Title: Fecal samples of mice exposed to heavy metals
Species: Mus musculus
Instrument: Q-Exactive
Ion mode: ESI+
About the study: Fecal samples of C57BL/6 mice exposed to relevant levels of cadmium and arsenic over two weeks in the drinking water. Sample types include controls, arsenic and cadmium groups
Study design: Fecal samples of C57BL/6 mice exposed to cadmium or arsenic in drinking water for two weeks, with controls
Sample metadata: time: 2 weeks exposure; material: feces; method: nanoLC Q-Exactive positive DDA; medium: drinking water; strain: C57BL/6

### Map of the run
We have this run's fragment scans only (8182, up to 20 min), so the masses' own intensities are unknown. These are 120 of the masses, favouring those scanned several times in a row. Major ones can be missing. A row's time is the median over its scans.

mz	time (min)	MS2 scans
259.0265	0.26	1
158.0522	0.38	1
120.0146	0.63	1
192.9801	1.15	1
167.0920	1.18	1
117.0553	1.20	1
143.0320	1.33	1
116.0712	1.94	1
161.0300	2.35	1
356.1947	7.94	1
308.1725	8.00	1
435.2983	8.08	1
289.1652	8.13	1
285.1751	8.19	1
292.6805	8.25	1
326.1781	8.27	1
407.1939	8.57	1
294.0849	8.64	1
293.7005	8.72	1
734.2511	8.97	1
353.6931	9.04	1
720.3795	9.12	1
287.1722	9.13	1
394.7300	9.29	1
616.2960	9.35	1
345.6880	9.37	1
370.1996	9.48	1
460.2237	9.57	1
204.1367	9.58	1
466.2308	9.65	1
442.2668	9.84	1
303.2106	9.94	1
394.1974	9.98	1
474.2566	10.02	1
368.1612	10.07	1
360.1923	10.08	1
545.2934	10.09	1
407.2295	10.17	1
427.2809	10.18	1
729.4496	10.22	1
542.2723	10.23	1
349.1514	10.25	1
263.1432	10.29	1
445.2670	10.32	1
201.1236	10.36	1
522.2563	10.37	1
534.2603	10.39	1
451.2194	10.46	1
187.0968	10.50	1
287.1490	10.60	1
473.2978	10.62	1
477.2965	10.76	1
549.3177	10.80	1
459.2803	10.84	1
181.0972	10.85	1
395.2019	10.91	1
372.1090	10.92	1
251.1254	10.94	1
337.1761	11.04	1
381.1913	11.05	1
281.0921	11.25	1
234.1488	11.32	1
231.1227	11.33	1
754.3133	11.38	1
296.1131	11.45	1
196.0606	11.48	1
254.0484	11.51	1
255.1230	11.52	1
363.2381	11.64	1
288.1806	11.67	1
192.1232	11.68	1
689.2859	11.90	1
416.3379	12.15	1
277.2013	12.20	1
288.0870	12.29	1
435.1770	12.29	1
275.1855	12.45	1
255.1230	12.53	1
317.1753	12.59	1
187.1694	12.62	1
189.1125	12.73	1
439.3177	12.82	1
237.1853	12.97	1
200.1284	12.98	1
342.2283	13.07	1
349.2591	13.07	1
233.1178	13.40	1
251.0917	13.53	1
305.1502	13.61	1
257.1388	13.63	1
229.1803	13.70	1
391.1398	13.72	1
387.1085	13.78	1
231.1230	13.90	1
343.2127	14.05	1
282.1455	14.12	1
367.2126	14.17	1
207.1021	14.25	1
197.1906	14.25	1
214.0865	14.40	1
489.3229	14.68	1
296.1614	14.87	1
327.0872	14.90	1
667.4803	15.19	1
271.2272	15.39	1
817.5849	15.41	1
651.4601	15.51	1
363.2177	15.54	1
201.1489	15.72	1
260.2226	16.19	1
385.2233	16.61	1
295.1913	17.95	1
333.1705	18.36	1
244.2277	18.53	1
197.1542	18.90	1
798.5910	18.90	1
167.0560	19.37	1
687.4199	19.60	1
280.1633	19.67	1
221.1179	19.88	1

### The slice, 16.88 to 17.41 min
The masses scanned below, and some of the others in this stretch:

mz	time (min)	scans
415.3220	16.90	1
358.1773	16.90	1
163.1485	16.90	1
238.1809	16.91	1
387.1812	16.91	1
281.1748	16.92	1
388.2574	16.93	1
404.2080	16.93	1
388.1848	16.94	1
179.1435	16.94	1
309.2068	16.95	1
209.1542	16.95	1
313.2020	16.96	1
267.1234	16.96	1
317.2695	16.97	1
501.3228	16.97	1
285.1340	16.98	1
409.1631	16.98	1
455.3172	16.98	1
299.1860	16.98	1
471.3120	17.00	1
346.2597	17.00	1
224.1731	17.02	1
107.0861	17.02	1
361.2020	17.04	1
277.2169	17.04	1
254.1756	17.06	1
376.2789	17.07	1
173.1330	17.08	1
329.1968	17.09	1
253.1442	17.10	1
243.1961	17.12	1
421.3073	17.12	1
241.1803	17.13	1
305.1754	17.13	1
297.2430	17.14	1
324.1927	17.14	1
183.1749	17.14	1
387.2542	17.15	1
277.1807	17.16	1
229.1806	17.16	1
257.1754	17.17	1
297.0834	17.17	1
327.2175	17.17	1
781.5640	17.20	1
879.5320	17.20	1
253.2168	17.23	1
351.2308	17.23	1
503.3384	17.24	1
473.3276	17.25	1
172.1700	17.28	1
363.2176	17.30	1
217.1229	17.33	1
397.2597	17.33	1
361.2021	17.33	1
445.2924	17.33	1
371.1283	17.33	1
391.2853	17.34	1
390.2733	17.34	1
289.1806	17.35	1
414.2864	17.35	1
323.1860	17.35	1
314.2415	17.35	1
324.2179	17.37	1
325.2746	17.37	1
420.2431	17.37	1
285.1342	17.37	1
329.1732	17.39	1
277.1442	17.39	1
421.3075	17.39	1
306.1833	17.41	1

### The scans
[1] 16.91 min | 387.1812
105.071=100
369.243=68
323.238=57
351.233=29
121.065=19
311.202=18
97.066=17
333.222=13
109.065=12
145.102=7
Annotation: [M+H]+ of C22H26O6; a weak lead is Cc1ccc(C2OC3COC(c4ccc(C)cc4)OC3C(C(O)CO)O2)cc1 or something close to it. Much of the strong signal is not assigned to this ion.

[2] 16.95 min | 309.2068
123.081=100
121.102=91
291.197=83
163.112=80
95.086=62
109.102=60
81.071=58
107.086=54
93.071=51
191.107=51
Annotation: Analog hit: FA 18:2;O3 | [M+H-2H2O]+ | delta +15.9949 | +O. Ion formula C18H29O4+. Treat the relationship as a lead only.
Fragment ions:
  291.197 C18H27O3+ (H2O lost)
  163.112 C11H15O+ (C7H14O3 lost)
  123.081 C8H11O+ (C10H18O3 lost)
  121.102 C9H13+ (C9H16O4 lost)
  109.102 C8H13+
  107.086 C8H11+
  95.086 C7H11+
  93.071 C7H9+
  81.071 C6H9+

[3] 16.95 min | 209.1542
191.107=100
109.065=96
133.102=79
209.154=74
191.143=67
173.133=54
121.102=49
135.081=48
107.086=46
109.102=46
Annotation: Composition C13H21O2+; not identified further.
Fragment ions:
  209.154 C13H21O2+ precursor
  191.143 C13H19O+ (H2O lost)
  173.133 C13H17+ (2 H2O lost)
  135.081 C9H11O+ (C4H10O lost)
  133.102 C10H13+ (C3H8O2 lost)
  121.102 C9H13+ (C4H8O2 lost)
  109.102 C8H13+ (C5H8O2 lost)
  109.065 C7H9O+ (C6H12O lost)
  107.086 C8H11+ (C5H10O2 lost)

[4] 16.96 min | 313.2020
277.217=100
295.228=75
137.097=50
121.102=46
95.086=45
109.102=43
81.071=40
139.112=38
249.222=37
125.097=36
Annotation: Composition C17H29O5+; not identified further. Another ion of the same compound would help confirm this.
Fragment ions:
  139.112 C9H15O+ (C8H14O4 lost)
  137.097 C9H13O+ (C8H16O4 lost)
  125.097 C8H13O+ (C9H16O4 lost)
  121.102 C9H13+ (C8H16O5 lost)
  109.102 C8H13+
  95.086 C7H11+
  81.071 C6H9+

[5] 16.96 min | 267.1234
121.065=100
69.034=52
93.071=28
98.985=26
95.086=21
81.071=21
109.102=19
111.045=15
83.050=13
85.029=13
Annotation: Composition C14H19O5+; not identified further.
Fragment ions:
  121.065 C8H9O+ (C6H10O4 lost)
  111.045 C6H7O2+ (C8H12O3 lost)
  109.102 C8H13+ (C6H6O5 lost)
  95.086 C7H11+ (C7H8O5 lost)
  93.071 C7H9+ (C7H10O5 lost)
  85.029 C4H5O2+ (C10H14O3 lost)
  83.050 C5H7O+ (C9H12O4 lost)
  81.071 C6H9+ (C8H10O5 lost)
  69.034 C4H5O+ (C10H14O4 lost)
Candidates for C14H20O6 [M+H-H2O]+, with the chance of each:
  OCC1OC(OCCc2ccc(O)cc2)CC(O)C1O 0.16
  other 0.84

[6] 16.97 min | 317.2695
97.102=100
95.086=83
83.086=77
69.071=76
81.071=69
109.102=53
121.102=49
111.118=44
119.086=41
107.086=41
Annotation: Likely 9,10-Dihydroxystearic acid, CCCCCCCCC(O)C(O)CCCCCCCC(=O)O or a close isomer (C18H36O4, [M+H]+). Likely class: Fatty Acyls.
Fragment ions:
  121.102 C9H13+
  119.086 C9H11+
  111.118 C8H15+
  109.102 C8H13+
  107.086 C8H11+
  97.102 C7H13+
  95.086 C7H11+
  83.086 C6H11+
  81.071 C6H9+
  69.071 C5H9+

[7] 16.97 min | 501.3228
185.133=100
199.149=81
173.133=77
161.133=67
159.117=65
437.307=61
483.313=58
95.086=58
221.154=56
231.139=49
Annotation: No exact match. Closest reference: ilexgeninA, CC1CCC2(C(=O)O)CCC3(C)C(=CCC4C5(C)CCC(O)C(C)(C(=O)O)C5CCC43C)C2C1(C)O ([M+H]+ 503.3367), shifted by -2.0157 (-H2). So [M+H]+ of C30H44O6. Likely change: two fewer hydrogens (one more ring or double bond). The link is tentative.
Fragment ions:
  483.313 C30H43O5+ (H2O lost)
  437.307 C29H41O3+ (CH2O2 + H2O lost)
  221.154 C14H21O2+
  199.149 C15H19+
  185.133 C14H17+
  173.133 C13H17+
  161.133 C12H17+
  159.117 C12H15+
  95.086 C7H11+

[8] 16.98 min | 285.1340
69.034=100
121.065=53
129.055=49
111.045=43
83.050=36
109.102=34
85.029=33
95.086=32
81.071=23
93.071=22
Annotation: Composition C14H21O6+; not identified further.
Fragment ions:
  129.055 C6H9O3+ (C8H12O3 lost)
  121.065 C8H9O+ (C6H12O5 lost)
  111.045 C6H7O2+ (C8H14O4 lost)
  109.102 C8H13+ (C6H8O6 lost)
  95.086 C7H11+ (C7H10O6 lost)
  93.071 C7H9+ (C7H12O6 lost)
  85.029 C4H5O2+
  83.050 C5H7O+
  81.071 C6H9+
  69.034 C4H5O+

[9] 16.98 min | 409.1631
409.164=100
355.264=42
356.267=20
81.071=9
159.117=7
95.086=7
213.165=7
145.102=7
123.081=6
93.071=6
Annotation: Comes out with scan 1, and together they fit one molecule, C22H26O6, as [M+H]+ there and [M+Na]+ here. That would make the ion C22H26NaO6+.
Fragment ions:
  409.164 C22H26NaO6+ precursor
  213.165 C16H21+ (C6H5NaO6 lost)
  159.117 C12H15+
  145.102 C11H13+
  123.081 C8H11O+
  95.086 C7H11+
  93.071 C7H9+
  81.071 C6H9+

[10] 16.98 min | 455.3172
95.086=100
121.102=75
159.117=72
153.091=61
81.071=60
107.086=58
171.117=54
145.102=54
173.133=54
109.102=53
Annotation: The ion is best explained as C29H43O4+.
Fragment ions:
  173.133 C13H17+
  171.117 C13H15+
  159.117 C12H15+
  153.091 C9H13O2+
  145.102 C11H13+
  121.102 C9H13+
  109.102 C8H13+
  107.086 C8H11+
  95.086 C7H11+
  81.071 C6H9+

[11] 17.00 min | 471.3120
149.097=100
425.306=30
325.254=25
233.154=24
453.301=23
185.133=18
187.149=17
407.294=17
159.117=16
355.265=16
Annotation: Composition C29H43O5+; not identified further.
Fragment ions:
  453.301 C29H41O4+ (H2O lost)
  425.306 C28H41O3+ (CH2O2 lost)
  355.265 C24H35O2+ (C5H8O3 lost)
  325.254 C23H33O+ (C6H10O4 lost)
  233.154 C15H21O2+
  187.149 C14H19+
  185.133 C14H17+
  159.117 C12H15+
  149.097 C10H13O+

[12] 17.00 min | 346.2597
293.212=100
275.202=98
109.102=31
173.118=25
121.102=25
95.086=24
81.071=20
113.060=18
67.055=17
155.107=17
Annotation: A weak lead: FA 18:2;O3, C18H32O5, [M+NH4]+.
Fragment ions:
  293.212 C18H29O3+ (2 H2O + NH3 lost)
  275.202 C18H27O2+
  173.118 C9H17O3+ (C9H19NO2 lost)
  155.107 C9H15O2+ (C9H21NO3 lost)
  121.102 C9H13+
  113.060 C6H9O2+
  109.102 C8H13+
  95.086 C7H11+
  81.071 C6H9+
  67.055 C5H7+

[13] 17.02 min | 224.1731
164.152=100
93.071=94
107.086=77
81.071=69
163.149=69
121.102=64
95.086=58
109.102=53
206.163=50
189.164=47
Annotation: Composition C14H23O2+; not identified further. What was isolated is the M+1 isotope of that ion.

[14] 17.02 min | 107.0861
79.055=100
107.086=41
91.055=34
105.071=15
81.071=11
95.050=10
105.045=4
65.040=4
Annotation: Ion formula probably C8H11+.
Fragment ions:
  107.086 C8H11+ precursor
  91.055 C7H7+ (CH4 lost)
  81.071 C6H9+ (C2H2 lost)
  79.055 C6H7+ (C2H4 lost)

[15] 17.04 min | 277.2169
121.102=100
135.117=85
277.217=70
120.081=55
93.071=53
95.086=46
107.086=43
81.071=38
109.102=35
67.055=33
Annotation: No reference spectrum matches. No formula scored well. Fragments with one fitting formula: 135.117 C10H15+, 121.102 C9H13+, 109.102 C8H13+, 107.086 C8H11+, 95.086 C7H11+, 93.071 C7H9+, 81.071 C6H9+, 67.055 C5H7+.

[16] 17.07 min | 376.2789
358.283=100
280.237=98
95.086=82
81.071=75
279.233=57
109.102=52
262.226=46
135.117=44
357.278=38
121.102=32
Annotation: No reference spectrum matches. No formula scored well. Fragments with one fitting formula: 135.117 C10H15+, 121.102 C9H13+, 109.102 C8H13+, 95.086 C7H11+, 81.071 C6H9+.

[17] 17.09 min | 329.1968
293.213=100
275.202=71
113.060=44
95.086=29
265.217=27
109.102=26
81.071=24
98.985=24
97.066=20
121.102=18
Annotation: Ion formula probably C17H29O6+. Another ion of the same compound would help confirm this.
Fragment ions:
  121.102 C9H13+
  113.060 C6H9O2+
  109.102 C8H13+
  97.066 C6H9O+
  95.086 C7H11+
  81.071 C6H9+

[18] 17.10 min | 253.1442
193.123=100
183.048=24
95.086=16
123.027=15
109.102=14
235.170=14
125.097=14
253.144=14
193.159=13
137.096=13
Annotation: Likely formula C14H20O4 ([M+H]+, ion C14H21O4+).
Fragment ions:
  253.144 C14H21O4+ precursor
  193.123 C12H17O2+ (C2H4O2 lost)
  137.096 C9H13O+ (C5H8O3 lost)
  125.097 C8H13O+ (C6H8O3 lost)
  109.102 C8H13+ (C6H8O4 lost)
  95.086 C7H11+ (C7H10O4 lost)

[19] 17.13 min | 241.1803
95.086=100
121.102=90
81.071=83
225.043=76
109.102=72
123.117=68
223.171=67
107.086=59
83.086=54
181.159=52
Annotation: Level 3: related to the [M+H-H2O]+ ion of 8-hydroxy-8-(3-octyloxiran-2-yl)octanoic acid, CCCCCCCCC1OC1C(O)CCCCCCC(=O)O, with -C4H8 (-56.0626 Da). Ion formula C14H25O3+. Treat the relationship as a lead only.
Fragment ions:
  223.171 C14H23O2+ (H2O lost)
  123.117 C9H15+ (C5H10O3 lost)
  121.102 C9H13+ (C5H12O3 lost)
  109.102 C8H13+ (C6H12O3 lost)
  107.086 C8H11+ (C6H14O3 lost)
  95.086 C7H11+ (C7H14O3 lost)
  83.086 C6H11+ (C8H14O3 lost)
  81.071 C6H9+ (C8H16O3 lost)

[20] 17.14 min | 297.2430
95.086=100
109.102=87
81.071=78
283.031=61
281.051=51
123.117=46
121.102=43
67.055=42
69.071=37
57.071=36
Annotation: A weak lead: FA 18:1;O2, C18H34O4, [M+H-H2O]+.
Fragment ions:
  123.117 C9H15+ (C9H18O3 lost)
  121.102 C9H13+ (C9H20O3 lost)
  109.102 C8H13+ (C10H20O3 lost)
  95.086 C7H11+
  81.071 C6H9+
  69.071 C5H9+
  67.055 C5H7+
  57.071 C4H9+

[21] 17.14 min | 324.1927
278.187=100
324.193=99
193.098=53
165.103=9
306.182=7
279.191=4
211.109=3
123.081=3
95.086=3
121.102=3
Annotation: Likely formula C16H25N3O4 ([M+H]+, ion C16H26N3O4+). Likely class: Carboxylic acids and derivatives.
Fragment ions:
  324.193 C16H26N3O4+ precursor
  306.182 C16H24N3O3+ (H2O lost)
  278.187 C15H24N3O2+ (CH2O2 lost)
  193.098 C10H13N2O2+ (C6H13NO2 lost)
  165.103 C9H13N2O+ (C7H13NO3 lost)

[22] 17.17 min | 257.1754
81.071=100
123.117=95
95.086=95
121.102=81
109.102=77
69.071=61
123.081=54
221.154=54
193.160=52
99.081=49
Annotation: Likely formula C14H24O4 ([M+H]+, ion C14H25O4+).
Fragment ions:
  221.154 C14H21O2+ (2 H2O lost)
  193.160 C13H21O+ (CH2O2 + H2O lost)
  123.117 C9H15+ (C5H10O4 lost)
  123.081 C8H11O+ (C6H14O3 lost)
  121.102 C9H13+ (C5H12O4 lost)
  109.102 C8H13+ (C6H12O4 lost)
  99.081 C6H11O+ (C8H14O3 lost)
  95.086 C7H11+ (C7H14O4 lost)
  81.071 C6H9+ (C8H16O4 lost)
  69.071 C5H9+ (C9H16O4 lost)

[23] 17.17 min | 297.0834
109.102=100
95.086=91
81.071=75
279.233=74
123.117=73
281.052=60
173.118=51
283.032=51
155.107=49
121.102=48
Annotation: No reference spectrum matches. No formula scored well. Fragments with one fitting formula: 95.086 C7H11+, 81.071 C6H9+.

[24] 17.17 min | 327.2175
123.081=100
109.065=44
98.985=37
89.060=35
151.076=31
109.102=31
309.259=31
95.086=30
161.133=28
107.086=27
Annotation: Likely formula C18H30O5 ([M+H]+, ion C18H31O5+).
Fragment ions:
  161.133 C12H17+ (C6H14O5 lost)
  151.076 C9H11O2+ (C9H20O3 lost)
  123.081 C8H11O+
  109.102 C8H13+
  109.065 C7H9O+
  107.086 C8H11+
  95.086 C7H11+

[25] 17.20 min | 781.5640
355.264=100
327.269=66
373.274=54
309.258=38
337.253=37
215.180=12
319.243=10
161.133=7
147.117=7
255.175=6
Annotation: Composition C48H77O8+; not identified further. Likely class: Steroids and steroid derivatives.
Fragment ions:
  373.274 C24H37O3+
  355.264 C24H35O2+
  337.253 C24H33O+
  327.269 C23H35O+
  319.243 C24H31+
  309.258 C23H33+
  255.175 C18H23O+
  215.180 C16H23+
  161.133 C12H17+
  147.117 C11H15+

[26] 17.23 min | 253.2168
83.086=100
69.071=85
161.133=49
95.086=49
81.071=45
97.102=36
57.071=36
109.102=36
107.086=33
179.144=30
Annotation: Composition C16H29O2+; not identified further.
Fragment ions:
  179.144 C12H19O+ (C4H10O lost)
  109.102 C8H13+ (C8H16O2 lost)
  107.086 C8H11+ (C8H18O2 lost)
  97.102 C7H13+ (C9H16O2 lost)
  95.086 C7H11+ (C9H18O2 lost)
  83.086 C6H11+ (C10H18O2 lost)
  81.071 C6H9+ (C10H20O2 lost)
  69.071 C5H9+ (C11H20O2 lost)
  57.071 C4H9+ (C12H20O2 lost)

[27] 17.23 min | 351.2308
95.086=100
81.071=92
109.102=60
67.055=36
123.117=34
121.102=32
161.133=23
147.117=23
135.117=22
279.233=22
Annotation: Ion formula probably C24H31O2+. Possibly formed in the source.
Fragment ions:
  161.133 C12H17+ (C12H14O2 lost)
  147.117 C11H15+
  135.117 C10H15+
  123.117 C9H15+
  121.102 C9H13+
  109.102 C8H13+
  95.086 C7H11+
  81.071 C6H9+
  67.055 C5H7+

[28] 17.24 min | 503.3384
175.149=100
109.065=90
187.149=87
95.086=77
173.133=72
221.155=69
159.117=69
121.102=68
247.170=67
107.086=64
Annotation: Likely formula C30H46O6 ([M+H]+, ion C30H47O6+).
Fragment ions:
  247.170 C16H23O2+
  221.155 C14H21O2+
  187.149 C14H19+
  175.149 C13H19+
  173.133 C13H17+
  159.117 C12H15+
  121.102 C9H13+
  109.065 C7H9O+
  107.086 C8H11+
  95.086 C7H11+

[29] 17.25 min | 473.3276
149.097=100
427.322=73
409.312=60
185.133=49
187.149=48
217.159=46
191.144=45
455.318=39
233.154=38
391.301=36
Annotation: Likely formula C29H44O5 ([M+H]+, ion C29H45O5+).
Fragment ions:
  455.318 C29H43O4+ (H2O lost)
  427.322 C28H43O3+ (CH2O2 lost)
  409.312 C28H41O2+ (CH2O2 + H2O lost)
  391.301 C28H39O+
  233.154 C15H21O2+
  217.159 C15H21O+
  191.144 C13H19O+
  187.149 C14H19+
  185.133 C14H17+
  149.097 C10H13O+

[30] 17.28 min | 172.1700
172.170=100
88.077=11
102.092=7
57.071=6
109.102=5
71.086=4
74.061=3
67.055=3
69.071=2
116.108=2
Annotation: [M+H]+ of C10H21NO, probably Decanamide, CCCCCCCCCC(N)=O. Likely class: Fatty Acyls.
Fragment ions:
  172.170 C10H22NO+ precursor
  116.108 C6H14NO+ (piece *CCCCCC(N)=O)
  109.102 C8H13+
  102.092 C5H12NO+ (piece *CCCCC(N)=O)
  88.077 C4H10NO+ (piece *CCCC(N)=O)
  74.061 C3H8NO+ (C7H14 lost)
  71.086 C5H11+ (piece *CCCCC)
  69.071 C5H9+ (C5H13NO lost)
  67.055 C5H7+
  57.071 C4H9+ (piece *CCCC)
Candidates for C10H21NO [M+H]+, with the chance of each:
  Decanamide, CCCCCCCCCC(N)=O 0.71
  other 0.29

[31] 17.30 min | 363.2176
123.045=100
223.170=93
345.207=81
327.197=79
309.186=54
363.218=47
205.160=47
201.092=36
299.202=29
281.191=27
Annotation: Likely formula C21H30O5 ([M+H]+, ion C21H31O5+). Likely class: Prenol lipids.
Fragment ions:
  363.218 C21H31O5+ precursor
  345.207 C21H29O4+ (H2O lost)
  327.197 C21H27O3+ (2 H2O lost)
  309.186 C21H25O2+ (3 H2O lost)
  299.202 C20H27O2+ (CH2O2 + H2O lost)
  281.191 C20H25O+
  223.170 C14H23O2+ (C7H8O3 lost)
  205.160 C14H21O+ (C7H10O4 lost)
  201.092 C13H13O2+ (C8H18O3 lost)
  123.045 C7H7O2+
Candidates for C21H30O5 [M+H]+, with the chance of each:
  Tricycloalternarene K, CC(CCCC(C)C1=CCC2(C)OC3=C(CC12)C(=O)CCC3O)C(=O)O 0.08
  CC(CCCC(C)C1=CCC2(C)OC3=C(CC12)C(=O)C(O)CC3)C(=O)O 0.04
  CC(C=O)=CCCC(C)C1=CCC(C)(O)C1CC1=C(O)CCC(O)C1=O 0.03
  other 0.85

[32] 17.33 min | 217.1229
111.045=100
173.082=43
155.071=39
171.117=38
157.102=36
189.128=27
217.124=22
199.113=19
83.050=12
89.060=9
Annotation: Composition C14H17O2+; not identified further.
Fragment ions:
  217.124 C14H17O2+ precursor
  199.113 C14H15O+ (H2O lost)
  189.128 C13H17O+ (CO lost)
  171.117 C13H15+ (CH2O2 lost)
  157.102 C12H13+ (C2H4O2 lost)
  111.045 C6H7O2+ (C8H10 lost)
  83.050 C5H7O+ (C9H10O lost)

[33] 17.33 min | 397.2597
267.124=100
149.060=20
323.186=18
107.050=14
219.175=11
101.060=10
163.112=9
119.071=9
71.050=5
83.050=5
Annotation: [M+H]+ of C22H36O6, probably CC(C)(C)c1cc(CCC(=O)OCC(CO)(CO)CO)cc(C(C)(C)C)c1O. Likely class: Fatty Acyls.
Fragment ions:
  323.186 C18H27O5+ (C4H10O lost)
  267.124 C14H19O5+ (C8H18O lost)
  219.175 C15H23O+ (piece *Cc1cc(C(C)(C)C)c(O)c(C(C)(C)C)c1)
  163.112 C11H15O+
  149.060 C9H9O2+
  119.071 C5H11O3+ (piece *CC(CO)(CO)CO)
  107.050 C7H7O+ hydroxybenzyl
  101.060 C5H9O2+
  83.050 C5H7O+
  71.050 C4H7O+
Candidates for C22H36O6 [M+H]+, with the chance of each:
  CC(C)(C)c1cc(CCC(=O)OCC(CO)(CO)CO)cc(C(C)(C)C)c1O 0.71
  CC(C)(C)c1cc(CCC(=O)C(O)C(CO)(CO)CO)cc(C(C)(C)C)c1O 0.03
  other 0.26

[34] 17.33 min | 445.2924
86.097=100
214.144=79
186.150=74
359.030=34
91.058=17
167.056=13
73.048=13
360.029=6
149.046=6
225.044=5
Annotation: [M+H]+ of C22H40N2O7; best candidate, uncertain: Subenniatin A, CC(C)C(O)C(=O)N(C)C(C(=O)OC(C(=O)N(C)C(C(=O)O)C(C)C)C(C)C)C(C)C.
Fragment ions:
  214.144 C11H20NO3+
  186.150 C10H20NO2+
  167.056 C5H11O6+
  149.046 C5H9O5+
  86.097 C5H12N+
Candidates for C22H40N2O7 [M+H]+, with the chance of each:
  Subenniatin A, CC(C)C(O)C(=O)N(C)C(C(=O)OC(C(=O)N(C)C(C(=O)O)C(C)C)C(C)C)C(C)C 0.57
  other 0.43

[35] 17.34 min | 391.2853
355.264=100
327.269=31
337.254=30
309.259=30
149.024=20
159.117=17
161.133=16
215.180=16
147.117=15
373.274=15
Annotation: C24H38O4, seen as [M+H]+. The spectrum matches 12-Ketolithocholic acid, CC(CCC(=O)O)C1CCC2C3CCC4CC(O)CCC4(C)C3CC(=O)C12C (MSI level 2). Belongs to Steroids and steroid derivatives.
Fragment ions:
  373.274 C24H37O3+ (H2O lost)
  355.264 C24H35O2+ (2 H2O lost)
  337.254 C24H33O+ (3 H2O lost)
  327.269 C23H35O+ (CH2O2 + H2O lost)
  309.259 C23H33+
  215.180 C16H23+ (C8H16O4 lost)
  161.133 C12H17+
  159.117 C12H15+
  147.117 C11H15+

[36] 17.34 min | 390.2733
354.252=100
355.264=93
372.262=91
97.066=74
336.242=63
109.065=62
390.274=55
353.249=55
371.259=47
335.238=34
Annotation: Composition C24H37O4+; not identified further. Likely class: Steroids and steroid derivatives. What was isolated is the M+1 isotope of that ion.

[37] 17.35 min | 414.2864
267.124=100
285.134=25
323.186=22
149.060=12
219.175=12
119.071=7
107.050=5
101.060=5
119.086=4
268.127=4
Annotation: Appears at about the same time as scan 33, and the two masses fit one molecule, C22H36O6, as [M+H]+ there and [M+NH4]+ here. The ion is then C22H40NO6+.

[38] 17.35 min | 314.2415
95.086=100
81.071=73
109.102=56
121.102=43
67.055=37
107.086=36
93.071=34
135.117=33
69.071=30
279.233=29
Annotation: Composition C18H33O4+; not identified further. What was isolated is the M+1 isotope of that ion.

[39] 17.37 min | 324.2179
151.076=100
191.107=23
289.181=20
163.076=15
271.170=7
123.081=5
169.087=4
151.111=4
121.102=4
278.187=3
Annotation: Likely formula C18H26O4 ([M+NH4]+, ion C18H30NO4+).
Fragment ions:
  289.181 C18H25O3+ (H2O + NH3 lost)
  271.170 C18H23O2+ (2 H2O + NH3 lost)
  191.107 C12H15O2+ (C6H15NO2 lost)
  163.076 C10H11O2+ (C8H19NO2 lost)
  151.076 C9H11O2+ (C9H19NO2 lost)
  123.081 C8H11O+
Candidates for C18H26O4 [M+NH4]+, with the chance of each:
  5'-Carboxy-gamma-chromanol, Cc1c(O)cc2c(c1C)OC(C)(CCCC(C)C(=O)O)CC2 0.49
  other 0.51

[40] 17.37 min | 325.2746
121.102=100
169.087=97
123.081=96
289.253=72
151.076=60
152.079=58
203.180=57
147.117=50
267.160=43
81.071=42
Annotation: Composition C20H37O3+; not identified further.
Fragment ions:
  289.253 C20H33O+ (2 H2O lost)
  169.087 C9H13O3+ (C11H24 lost)
  151.076 C9H11O2+
  147.117 C11H15+
  123.081 C8H11O+
  121.102 C9H13+
  81.071 C6H9+

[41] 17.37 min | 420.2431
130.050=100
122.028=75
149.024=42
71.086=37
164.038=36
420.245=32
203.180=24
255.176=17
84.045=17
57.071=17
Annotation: Likely formula C20H37NO6S ([M+H]+, ion C20H38NO6S+). Likely class: Carboxylic acids and derivatives.
Fragment ions:
  420.245 C20H38NO6S+ precursor
  255.176 C18H23O+
  203.180 C15H23+
  164.038 C5H10NO3S+
  149.024 C8H5O3+
  130.050 C5H8NO3+
  122.028 C3H8NO2S+
  84.045 C4H6NO+
  71.086 C5H11+
  57.071 C4H9+

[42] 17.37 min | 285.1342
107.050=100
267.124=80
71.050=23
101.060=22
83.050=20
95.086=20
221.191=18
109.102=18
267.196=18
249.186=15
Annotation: Composition C14H21O6+; not identified further. Likely class: Fatty Acyls.
Fragment ions:
  267.124 C14H19O5+ (H2O lost)
  109.102 C8H13+ (C6H8O6 lost)
  107.050 C7H7O+ (C7H14O5 lost)
  101.060 C5H9O2+ (C9H12O4 lost)
  95.086 C7H11+ (C7H10O6 lost)
  83.050 C5H7O+
  71.050 C4H7O+

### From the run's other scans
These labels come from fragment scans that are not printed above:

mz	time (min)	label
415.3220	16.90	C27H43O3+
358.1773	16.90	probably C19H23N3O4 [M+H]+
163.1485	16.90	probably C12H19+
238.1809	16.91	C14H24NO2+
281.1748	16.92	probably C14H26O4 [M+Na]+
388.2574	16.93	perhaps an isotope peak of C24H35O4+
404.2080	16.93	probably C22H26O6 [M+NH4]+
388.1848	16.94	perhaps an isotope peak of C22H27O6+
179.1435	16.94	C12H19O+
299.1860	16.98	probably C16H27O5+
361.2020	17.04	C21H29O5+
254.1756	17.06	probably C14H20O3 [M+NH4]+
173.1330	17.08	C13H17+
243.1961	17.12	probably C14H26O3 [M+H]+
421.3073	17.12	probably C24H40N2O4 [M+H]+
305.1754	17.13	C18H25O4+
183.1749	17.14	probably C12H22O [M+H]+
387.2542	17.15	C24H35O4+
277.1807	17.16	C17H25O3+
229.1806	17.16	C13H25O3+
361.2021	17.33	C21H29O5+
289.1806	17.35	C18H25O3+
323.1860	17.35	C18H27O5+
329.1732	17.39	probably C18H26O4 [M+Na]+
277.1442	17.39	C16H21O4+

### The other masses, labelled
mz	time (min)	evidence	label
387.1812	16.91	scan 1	tentatively Cc1ccc(C2OC3COC(c4ccc(C)cc4)OC3C(C(O)CO)O2)cc1 or an isomer, C22H26O6 [M+H]+ (the spectrum may be mixed)
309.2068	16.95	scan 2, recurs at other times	C18H29O4+ (perhaps background, or a peak's tail)
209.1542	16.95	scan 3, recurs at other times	C13H21O2+ (perhaps background, or a peak's tail)
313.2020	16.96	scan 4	probably C17H29O5+
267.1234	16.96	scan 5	C14H19O5+
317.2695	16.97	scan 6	likely 9,10-Dihydroxystearic acid or an isomer, C18H36O4 [M+H]+
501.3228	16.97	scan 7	probably C30H44O6 [M+H]+
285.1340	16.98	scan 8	C14H21O6+
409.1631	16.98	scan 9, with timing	probably [M+Na]+ of the molecule that gives 387.1812 (C22H26O6)
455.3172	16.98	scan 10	C29H43O4+
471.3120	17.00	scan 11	C29H43O5+
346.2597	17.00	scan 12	tentatively FA 18:2;O3, C18H32O5 [M+NH4]+
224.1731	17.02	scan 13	perhaps an isotope peak of C14H23O2+
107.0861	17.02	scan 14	tentatively C8H11+
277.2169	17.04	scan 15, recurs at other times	unassigned (perhaps background, or a peak's tail)
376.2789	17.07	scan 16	unassigned
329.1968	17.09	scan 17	tentatively C17H29O6+
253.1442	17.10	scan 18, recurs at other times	probably C14H20O4 [M+H]+ (perhaps background, or a peak's tail)
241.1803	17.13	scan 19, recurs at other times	C14H25O3+ (perhaps background, or a peak's tail)
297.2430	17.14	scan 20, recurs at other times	tentatively FA 18:1;O2, C18H34O4 [M+H-H2O]+ (perhaps background, or a peak's tail)
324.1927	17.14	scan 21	probably C16H25N3O4 [M+H]+
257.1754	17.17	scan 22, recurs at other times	probably C14H24O4 [M+H]+ (perhaps background, or a peak's tail)
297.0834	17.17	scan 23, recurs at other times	unassigned (perhaps background, or a peak's tail)
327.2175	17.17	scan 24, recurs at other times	probably C18H30O5 [M+H]+ (perhaps background, or a peak's tail)
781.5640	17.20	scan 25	C48H77O8+
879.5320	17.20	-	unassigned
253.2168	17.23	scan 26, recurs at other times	C16H29O2+ (perhaps background, or a peak's tail)
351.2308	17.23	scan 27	tentatively C24H31O2+
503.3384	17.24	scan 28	probably C30H46O6 [M+H]+
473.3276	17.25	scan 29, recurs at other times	probably C29H44O5 [M+H]+ (perhaps background, or a peak's tail)
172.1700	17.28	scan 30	likely Decanamide, C10H21NO [M+H]+
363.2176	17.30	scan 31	probably C21H30O5 [M+H]+
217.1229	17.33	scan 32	C14H17O2+
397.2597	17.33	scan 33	likely CC(C)(C)c1cc(CCC(=O)OCC(CO)(CO)CO)cc(C(C)(C)C)c1O, C22H36O6 [M+H]+, usually a lab contaminant
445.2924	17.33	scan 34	tentatively Subenniatin A, C22H40N2O7 [M+H]+
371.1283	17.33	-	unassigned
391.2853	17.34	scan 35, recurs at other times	putatively 12-Ketolithocholic acid, C24H38O4 [M+H]+ (perhaps background, or a peak's tail)
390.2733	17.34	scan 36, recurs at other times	perhaps an isotope peak of C24H37O4+ (perhaps background, or a peak's tail)
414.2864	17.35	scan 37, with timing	probably [M+NH4]+ of the molecule that gives 397.2597 (C22H36O6), usually a lab contaminant
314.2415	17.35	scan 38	perhaps an isotope peak of C18H33O4+
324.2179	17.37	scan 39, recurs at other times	probably C18H26O4 [M+NH4]+ (perhaps background, or a peak's tail)
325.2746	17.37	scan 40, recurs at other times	C20H37O3+ (perhaps background, or a peak's tail)
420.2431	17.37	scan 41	probably C20H37NO6S [M+H]+
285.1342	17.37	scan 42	C14H21O6+
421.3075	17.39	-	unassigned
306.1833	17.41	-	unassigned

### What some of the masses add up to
- At 16.91 min, 2 masses probably come from one molecule, tentatively Cc1ccc(C2OC3COC(c4ccc(C)cc4)OC3C(C(O)CO)O2)cc1 or an isomer (C22H26O6): 387.1812 [M+H]+ and 409.1631 [M+Na]+.
- At 17.33 min, 2 masses probably come from one molecule, likely CC(C)(C)c1cc(CCC(=O)OCC(CO)(CO)CO)cc(C(C)(C)C)c1O (C22H36O6), usually a lab contaminant: 397.2597 [M+H]+ and 414.2864 [M+NH4]+.